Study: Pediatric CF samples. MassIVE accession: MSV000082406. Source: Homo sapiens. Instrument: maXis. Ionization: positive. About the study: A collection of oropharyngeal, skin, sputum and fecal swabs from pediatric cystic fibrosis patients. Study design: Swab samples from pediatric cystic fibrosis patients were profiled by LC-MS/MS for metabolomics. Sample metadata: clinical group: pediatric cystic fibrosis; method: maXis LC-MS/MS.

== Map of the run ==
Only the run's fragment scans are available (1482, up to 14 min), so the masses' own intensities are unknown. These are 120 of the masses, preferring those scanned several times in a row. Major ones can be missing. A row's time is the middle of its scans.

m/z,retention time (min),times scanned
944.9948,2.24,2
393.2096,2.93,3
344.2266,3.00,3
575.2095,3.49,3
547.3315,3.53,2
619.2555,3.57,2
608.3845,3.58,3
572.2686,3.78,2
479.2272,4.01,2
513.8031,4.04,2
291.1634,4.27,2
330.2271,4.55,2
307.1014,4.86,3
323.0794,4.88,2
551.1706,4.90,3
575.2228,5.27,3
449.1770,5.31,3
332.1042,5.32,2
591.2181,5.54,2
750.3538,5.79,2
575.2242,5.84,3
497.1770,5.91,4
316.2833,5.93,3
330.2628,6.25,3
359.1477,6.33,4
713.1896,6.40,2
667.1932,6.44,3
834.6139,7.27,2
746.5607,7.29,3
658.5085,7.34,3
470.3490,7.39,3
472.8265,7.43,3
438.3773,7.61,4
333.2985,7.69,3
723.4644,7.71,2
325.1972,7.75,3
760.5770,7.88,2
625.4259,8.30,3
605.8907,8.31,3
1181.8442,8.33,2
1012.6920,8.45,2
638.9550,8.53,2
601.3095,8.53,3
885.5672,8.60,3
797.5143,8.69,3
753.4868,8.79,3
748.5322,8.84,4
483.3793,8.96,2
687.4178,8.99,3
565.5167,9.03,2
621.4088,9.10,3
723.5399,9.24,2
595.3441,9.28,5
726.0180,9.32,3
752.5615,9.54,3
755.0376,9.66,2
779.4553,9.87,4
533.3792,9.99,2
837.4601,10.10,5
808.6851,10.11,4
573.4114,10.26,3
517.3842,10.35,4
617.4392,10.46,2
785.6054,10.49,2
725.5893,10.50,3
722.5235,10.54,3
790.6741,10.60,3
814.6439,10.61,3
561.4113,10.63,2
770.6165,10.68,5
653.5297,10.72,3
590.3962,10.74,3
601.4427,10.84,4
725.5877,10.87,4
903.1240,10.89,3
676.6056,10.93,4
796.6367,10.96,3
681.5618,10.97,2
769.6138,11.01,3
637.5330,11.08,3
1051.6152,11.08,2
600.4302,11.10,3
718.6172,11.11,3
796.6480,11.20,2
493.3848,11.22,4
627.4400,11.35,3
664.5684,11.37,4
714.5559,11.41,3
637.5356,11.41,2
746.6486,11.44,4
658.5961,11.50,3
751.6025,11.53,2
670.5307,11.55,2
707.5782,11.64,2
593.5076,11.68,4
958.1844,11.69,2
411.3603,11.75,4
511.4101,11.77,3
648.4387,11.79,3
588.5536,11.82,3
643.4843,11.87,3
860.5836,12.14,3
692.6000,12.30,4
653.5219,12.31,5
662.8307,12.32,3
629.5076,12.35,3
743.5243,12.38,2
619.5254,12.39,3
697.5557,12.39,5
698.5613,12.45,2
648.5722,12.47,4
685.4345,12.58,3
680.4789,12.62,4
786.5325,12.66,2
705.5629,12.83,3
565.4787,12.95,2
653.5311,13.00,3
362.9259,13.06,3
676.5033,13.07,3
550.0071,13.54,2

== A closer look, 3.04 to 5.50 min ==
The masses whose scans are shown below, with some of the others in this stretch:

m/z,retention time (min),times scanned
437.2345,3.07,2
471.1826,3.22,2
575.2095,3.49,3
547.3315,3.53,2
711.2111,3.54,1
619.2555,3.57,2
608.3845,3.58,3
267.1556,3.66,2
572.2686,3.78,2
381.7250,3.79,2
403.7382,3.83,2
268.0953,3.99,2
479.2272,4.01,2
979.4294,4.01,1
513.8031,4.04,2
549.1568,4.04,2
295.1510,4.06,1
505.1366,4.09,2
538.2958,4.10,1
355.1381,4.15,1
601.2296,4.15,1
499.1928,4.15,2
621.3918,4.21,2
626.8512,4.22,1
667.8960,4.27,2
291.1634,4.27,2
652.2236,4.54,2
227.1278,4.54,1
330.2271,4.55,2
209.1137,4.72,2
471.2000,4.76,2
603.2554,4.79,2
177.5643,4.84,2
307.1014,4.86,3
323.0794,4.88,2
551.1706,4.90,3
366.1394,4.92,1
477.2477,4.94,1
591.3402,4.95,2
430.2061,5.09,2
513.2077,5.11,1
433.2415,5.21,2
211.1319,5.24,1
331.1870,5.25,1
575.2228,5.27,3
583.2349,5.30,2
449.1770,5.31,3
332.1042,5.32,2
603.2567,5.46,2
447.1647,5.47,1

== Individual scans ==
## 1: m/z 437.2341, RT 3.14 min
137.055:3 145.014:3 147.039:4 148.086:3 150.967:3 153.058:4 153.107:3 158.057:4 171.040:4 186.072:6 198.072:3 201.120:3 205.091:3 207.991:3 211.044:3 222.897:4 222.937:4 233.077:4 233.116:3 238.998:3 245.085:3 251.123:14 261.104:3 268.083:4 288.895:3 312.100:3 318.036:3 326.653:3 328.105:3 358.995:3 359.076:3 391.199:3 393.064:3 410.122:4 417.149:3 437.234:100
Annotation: By mass alone: 171.040 C6H7N2O4+, 148.086 C8H10N3+.

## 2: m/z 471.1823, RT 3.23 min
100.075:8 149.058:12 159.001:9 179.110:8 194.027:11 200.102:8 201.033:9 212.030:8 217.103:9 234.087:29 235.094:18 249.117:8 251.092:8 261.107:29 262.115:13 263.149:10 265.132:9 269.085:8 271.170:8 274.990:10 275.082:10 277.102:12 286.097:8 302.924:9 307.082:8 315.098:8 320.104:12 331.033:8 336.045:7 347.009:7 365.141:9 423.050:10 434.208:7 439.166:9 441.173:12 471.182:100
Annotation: Mass differences fit CH2O to 441.173. By mass alone: 100.075 C5H10NO+.

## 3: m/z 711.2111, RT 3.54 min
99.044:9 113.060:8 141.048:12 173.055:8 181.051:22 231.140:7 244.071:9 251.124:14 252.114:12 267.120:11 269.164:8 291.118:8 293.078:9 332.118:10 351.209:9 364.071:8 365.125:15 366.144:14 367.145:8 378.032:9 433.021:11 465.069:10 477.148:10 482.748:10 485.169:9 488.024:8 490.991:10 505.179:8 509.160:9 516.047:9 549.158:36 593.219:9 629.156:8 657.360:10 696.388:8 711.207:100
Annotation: Best ion formula, uncertain: C30H40NaO18+. This scan alone may not settle the call. (p = 0.78).
Assigned peaks: 711.207 precursor | 509.160 C22H30NaO12+ | 485.169 C15H33O17+ | 433.021 C13H14NaO15+ | 351.209 C27H27+ | 332.118 C25H16O+• | 293.078 C16H14NaO4+ | 291.118 C14H20NaO5+ | 267.120 C12H20NaO5+ | 252.114 C17H16O2+• | 251.124 C12H20NaO4+ | 113.060 C6H9O2+ | 99.044 C5H7O2+

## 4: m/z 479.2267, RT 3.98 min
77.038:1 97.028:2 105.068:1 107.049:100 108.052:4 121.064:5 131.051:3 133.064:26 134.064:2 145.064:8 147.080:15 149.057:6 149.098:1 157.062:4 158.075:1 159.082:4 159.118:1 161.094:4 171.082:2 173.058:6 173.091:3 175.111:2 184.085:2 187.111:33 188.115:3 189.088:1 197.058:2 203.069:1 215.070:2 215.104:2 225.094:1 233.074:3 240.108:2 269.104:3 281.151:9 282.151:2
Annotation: Tentatively OCC1OC(OC(CCc2ccc(O)cc2)CC(O)CCc2ccc(O)cc2)C(O)C(O)C1O or a related isomer (C25H34O9, [M+H]+). (p = 0.59).
Assigned peaks: 187.111 C13H15O+ | 173.058 C11H9O2+ | 147.080 C10H11O+ | 145.064 C10H9O+ | 133.064 C9H9O+ | 121.064 C8H9O+ | 107.049 C7H7O+

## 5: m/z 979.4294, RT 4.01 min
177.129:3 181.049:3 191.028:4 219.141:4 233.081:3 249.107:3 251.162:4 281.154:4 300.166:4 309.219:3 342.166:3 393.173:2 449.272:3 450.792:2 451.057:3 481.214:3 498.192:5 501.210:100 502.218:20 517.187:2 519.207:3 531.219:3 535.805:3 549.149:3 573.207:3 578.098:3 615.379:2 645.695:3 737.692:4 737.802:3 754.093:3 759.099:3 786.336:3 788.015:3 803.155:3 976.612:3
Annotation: Comes out with scan 4, and together they fit one molecule, C25H34O9, as [M+H]+ there and [2M+Na]+ here. The ion is then C50H68NaO18+.

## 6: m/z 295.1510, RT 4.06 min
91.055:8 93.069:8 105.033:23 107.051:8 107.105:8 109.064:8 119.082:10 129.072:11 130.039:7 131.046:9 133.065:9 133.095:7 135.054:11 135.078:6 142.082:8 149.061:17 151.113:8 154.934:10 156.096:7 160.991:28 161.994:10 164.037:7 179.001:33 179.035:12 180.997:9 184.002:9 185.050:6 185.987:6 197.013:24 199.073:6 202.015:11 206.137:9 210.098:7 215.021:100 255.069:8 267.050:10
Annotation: By mass alone: 130.039 C7H4N3+, 93.069 C7H9+.

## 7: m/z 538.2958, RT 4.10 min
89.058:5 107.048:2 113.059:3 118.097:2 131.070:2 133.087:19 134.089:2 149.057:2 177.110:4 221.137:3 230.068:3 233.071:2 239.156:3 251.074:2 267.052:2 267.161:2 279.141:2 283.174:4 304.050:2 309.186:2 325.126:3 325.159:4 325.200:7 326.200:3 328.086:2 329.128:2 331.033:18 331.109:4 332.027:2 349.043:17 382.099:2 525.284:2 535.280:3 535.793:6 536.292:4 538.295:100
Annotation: By mass alone: 131.070 C6H11O3+, 118.097 C4H12N3O+.

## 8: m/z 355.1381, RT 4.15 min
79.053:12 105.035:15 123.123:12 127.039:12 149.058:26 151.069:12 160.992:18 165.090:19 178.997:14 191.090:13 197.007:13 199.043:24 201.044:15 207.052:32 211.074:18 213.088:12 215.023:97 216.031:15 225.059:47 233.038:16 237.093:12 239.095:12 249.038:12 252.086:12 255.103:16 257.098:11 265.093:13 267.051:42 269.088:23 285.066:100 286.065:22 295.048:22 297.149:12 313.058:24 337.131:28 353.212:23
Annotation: By mass alone: 127.039 C6H7O3+.

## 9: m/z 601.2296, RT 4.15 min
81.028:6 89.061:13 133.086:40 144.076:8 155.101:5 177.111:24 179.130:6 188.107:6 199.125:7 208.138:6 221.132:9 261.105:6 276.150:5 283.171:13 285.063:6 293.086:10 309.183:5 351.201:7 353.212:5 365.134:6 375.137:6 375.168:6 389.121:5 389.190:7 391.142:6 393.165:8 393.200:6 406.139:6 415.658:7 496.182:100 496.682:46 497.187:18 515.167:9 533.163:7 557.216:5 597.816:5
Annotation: By mass alone: 144.076 C5H10N3O2+, 133.086 C6H13O3+. Often a marker: 133.086 (polyethylene glycol unit); isomers are possible.

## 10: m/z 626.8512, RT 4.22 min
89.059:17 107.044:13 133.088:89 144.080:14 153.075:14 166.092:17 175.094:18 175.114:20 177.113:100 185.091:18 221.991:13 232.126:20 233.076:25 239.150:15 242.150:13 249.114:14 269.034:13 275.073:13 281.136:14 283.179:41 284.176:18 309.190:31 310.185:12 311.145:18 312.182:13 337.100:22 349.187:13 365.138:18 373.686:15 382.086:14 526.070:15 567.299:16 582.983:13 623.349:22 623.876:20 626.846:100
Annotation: By mass alone: 144.080 C10H10N+, 89.059 C4H9O2+. Often a marker: 89.059 (polyethylene glycol unit); isomers are possible.

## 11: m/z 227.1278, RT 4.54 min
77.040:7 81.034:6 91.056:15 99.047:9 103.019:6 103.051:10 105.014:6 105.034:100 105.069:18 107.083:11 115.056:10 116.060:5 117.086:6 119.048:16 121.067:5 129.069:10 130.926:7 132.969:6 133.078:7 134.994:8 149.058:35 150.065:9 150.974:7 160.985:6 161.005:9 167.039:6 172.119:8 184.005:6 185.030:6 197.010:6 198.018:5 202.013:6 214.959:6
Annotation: The ion is C12H19O4+. This scan alone may not settle the call.

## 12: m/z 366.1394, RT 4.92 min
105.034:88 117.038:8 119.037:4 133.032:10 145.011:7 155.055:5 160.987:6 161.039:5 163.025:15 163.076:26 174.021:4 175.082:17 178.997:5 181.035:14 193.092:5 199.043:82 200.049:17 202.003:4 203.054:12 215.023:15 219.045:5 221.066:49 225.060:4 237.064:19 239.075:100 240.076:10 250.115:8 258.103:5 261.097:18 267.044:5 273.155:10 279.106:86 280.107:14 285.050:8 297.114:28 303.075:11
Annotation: Candidate ion formulas, none certain: C15H28NO5S2+ 0.23.

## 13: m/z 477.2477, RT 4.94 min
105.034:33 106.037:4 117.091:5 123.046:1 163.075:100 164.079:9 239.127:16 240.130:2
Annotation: The ion is C26H37O8+. (p = 0.99).
Assigned peaks: 239.127 C13H19O4+ | 163.075 C10H11O2+ | 117.091 C6H13O2+ | 105.034 C7H5O+

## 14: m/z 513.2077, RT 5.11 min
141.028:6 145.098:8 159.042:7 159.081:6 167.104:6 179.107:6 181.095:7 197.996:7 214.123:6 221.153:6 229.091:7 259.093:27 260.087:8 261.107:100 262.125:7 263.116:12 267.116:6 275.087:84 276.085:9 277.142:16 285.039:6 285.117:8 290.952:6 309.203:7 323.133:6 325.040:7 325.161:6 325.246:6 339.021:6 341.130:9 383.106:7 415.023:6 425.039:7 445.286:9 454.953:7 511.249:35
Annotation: Best ion formula, uncertain: C26H34NaO9+. Some main peaks are unassigned, so the spectrum may be mixed.

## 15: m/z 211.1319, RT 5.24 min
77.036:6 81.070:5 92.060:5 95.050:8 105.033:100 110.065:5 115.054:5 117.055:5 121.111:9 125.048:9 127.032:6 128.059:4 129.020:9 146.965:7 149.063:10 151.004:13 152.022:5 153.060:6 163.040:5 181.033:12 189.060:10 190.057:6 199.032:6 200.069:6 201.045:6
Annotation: Best ion formula, uncertain: C12H19O3+. (p = 0.79).
Assigned peaks: 117.055 C5H9O3+ loss of C7H10 | 115.054 C9H7+ | 105.033 C7H5O+ | 81.070 C6H9+ loss of C6H10O3

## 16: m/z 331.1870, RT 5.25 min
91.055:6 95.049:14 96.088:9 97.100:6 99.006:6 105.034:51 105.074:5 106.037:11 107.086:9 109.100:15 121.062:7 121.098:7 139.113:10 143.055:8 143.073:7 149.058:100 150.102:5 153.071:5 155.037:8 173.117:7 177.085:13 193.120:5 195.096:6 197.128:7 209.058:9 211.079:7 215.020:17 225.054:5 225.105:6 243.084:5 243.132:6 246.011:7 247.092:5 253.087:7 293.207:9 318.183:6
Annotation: Best ion formula, uncertain: C18H28NaO4+. The call may need more than this one scan. (p = 0.62).
Chance of each structure for C18H28O4 [M+Na]+: 2-(2-heptoxyethoxy)ethyl benzoate, CCCCCCCOCCOCCOC(=O)c1ccccc1 0.35 | something else 0.65
Assigned peaks: 193.120 C10H18NaO2+ loss of C8H10O2 | 173.117 C9H17O3+ loss of C9H11NaO | 149.058 C9H9O2+ loss of C9H19NaO2 | 121.062 C6H10NaO+ | 109.100 C8H13+ | 107.086 C8H11+ | 105.034 C7H5O+ | 99.006 C4H3O3+ | 97.100 C7H13+ | 95.049 C6H7O+ | 91.055 C7H7+

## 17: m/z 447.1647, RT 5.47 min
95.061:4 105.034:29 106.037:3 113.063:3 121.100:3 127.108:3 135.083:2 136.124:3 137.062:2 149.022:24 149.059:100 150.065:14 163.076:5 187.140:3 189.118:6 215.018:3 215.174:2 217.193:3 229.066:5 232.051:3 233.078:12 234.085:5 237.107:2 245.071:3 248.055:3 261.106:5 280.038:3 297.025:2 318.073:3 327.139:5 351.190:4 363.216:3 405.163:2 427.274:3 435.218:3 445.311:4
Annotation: Best ion formula, uncertain: C23H27O9+. Another ion of the same compound would help confirm this. (p = 0.84).
Assigned peaks: 163.076 C10H11O2+ | 149.059 C9H9O2+ | 105.034 C7H5O+

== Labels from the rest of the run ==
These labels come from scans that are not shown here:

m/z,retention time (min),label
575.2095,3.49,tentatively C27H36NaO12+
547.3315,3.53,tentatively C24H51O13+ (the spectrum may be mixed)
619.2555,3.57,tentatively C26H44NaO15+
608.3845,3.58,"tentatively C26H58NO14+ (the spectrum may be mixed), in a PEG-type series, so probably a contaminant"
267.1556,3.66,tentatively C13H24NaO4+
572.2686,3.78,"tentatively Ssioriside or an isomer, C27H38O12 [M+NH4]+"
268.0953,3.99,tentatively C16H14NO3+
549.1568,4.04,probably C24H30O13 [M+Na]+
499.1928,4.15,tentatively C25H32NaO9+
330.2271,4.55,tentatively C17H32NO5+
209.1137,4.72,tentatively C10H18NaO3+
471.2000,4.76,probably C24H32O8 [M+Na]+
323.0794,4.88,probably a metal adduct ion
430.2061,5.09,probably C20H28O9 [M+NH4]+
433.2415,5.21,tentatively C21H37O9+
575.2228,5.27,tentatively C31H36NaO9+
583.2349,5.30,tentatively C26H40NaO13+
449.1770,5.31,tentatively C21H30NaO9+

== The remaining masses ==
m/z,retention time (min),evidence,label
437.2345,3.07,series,"likely an ethoxylated polymer, in a series 44.026 Da apart in neutral mass"
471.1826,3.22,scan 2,unassigned
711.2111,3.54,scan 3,tentatively C30H40NaO18+
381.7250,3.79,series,"likely an ethoxylated polymer, in a series 44.026 Da apart in neutral mass"
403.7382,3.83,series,"likely an ethoxylated polymer, in a series 44.026 Da apart in neutral mass"
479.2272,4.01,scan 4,"tentatively OCC1OC(OC(CCc2ccc(O)cc2)CC(O)CCc2ccc(O)cc2)C(O)C(O)C1O or an isomer, C25H34O9 [M+H]+"
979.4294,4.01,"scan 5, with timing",probably [2M+Na]+ of the molecule that gives 479.2272 (C25H34O9)
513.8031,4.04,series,"likely an ethoxylated polymer, in a series 44.026 Da apart in neutral mass"
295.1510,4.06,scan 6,unassigned
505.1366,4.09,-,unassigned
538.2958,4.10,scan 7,unassigned
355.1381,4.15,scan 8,unassigned
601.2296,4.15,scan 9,unassigned
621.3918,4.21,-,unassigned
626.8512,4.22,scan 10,unassigned
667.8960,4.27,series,"likely an ethoxylated polymer, in a series 44.026 Da apart in neutral mass"
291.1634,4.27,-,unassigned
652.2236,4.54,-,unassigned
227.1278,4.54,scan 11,probably C12H19O4+
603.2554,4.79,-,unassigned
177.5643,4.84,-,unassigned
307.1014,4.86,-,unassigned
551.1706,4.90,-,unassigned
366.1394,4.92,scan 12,unassigned
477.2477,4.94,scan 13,C26H37O8+
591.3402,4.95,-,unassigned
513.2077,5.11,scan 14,tentatively C26H34NaO9+ (the spectrum may be mixed)
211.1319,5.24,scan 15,tentatively C12H19O3+
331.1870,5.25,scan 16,tentatively C18H28NaO4+
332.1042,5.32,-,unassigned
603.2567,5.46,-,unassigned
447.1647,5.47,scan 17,tentatively C23H27O9+

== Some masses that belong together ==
- At 4.01 min, 2 masses probably come from one molecule, tentatively OCC1OC(OC(CCc2ccc(O)cc2)CC(O)CCc2ccc(O)cc2)C(O)C(O)C1O or an isomer (C25H34O9): 479.2272 [M+H]+ and 979.4294 [2M+Na]+.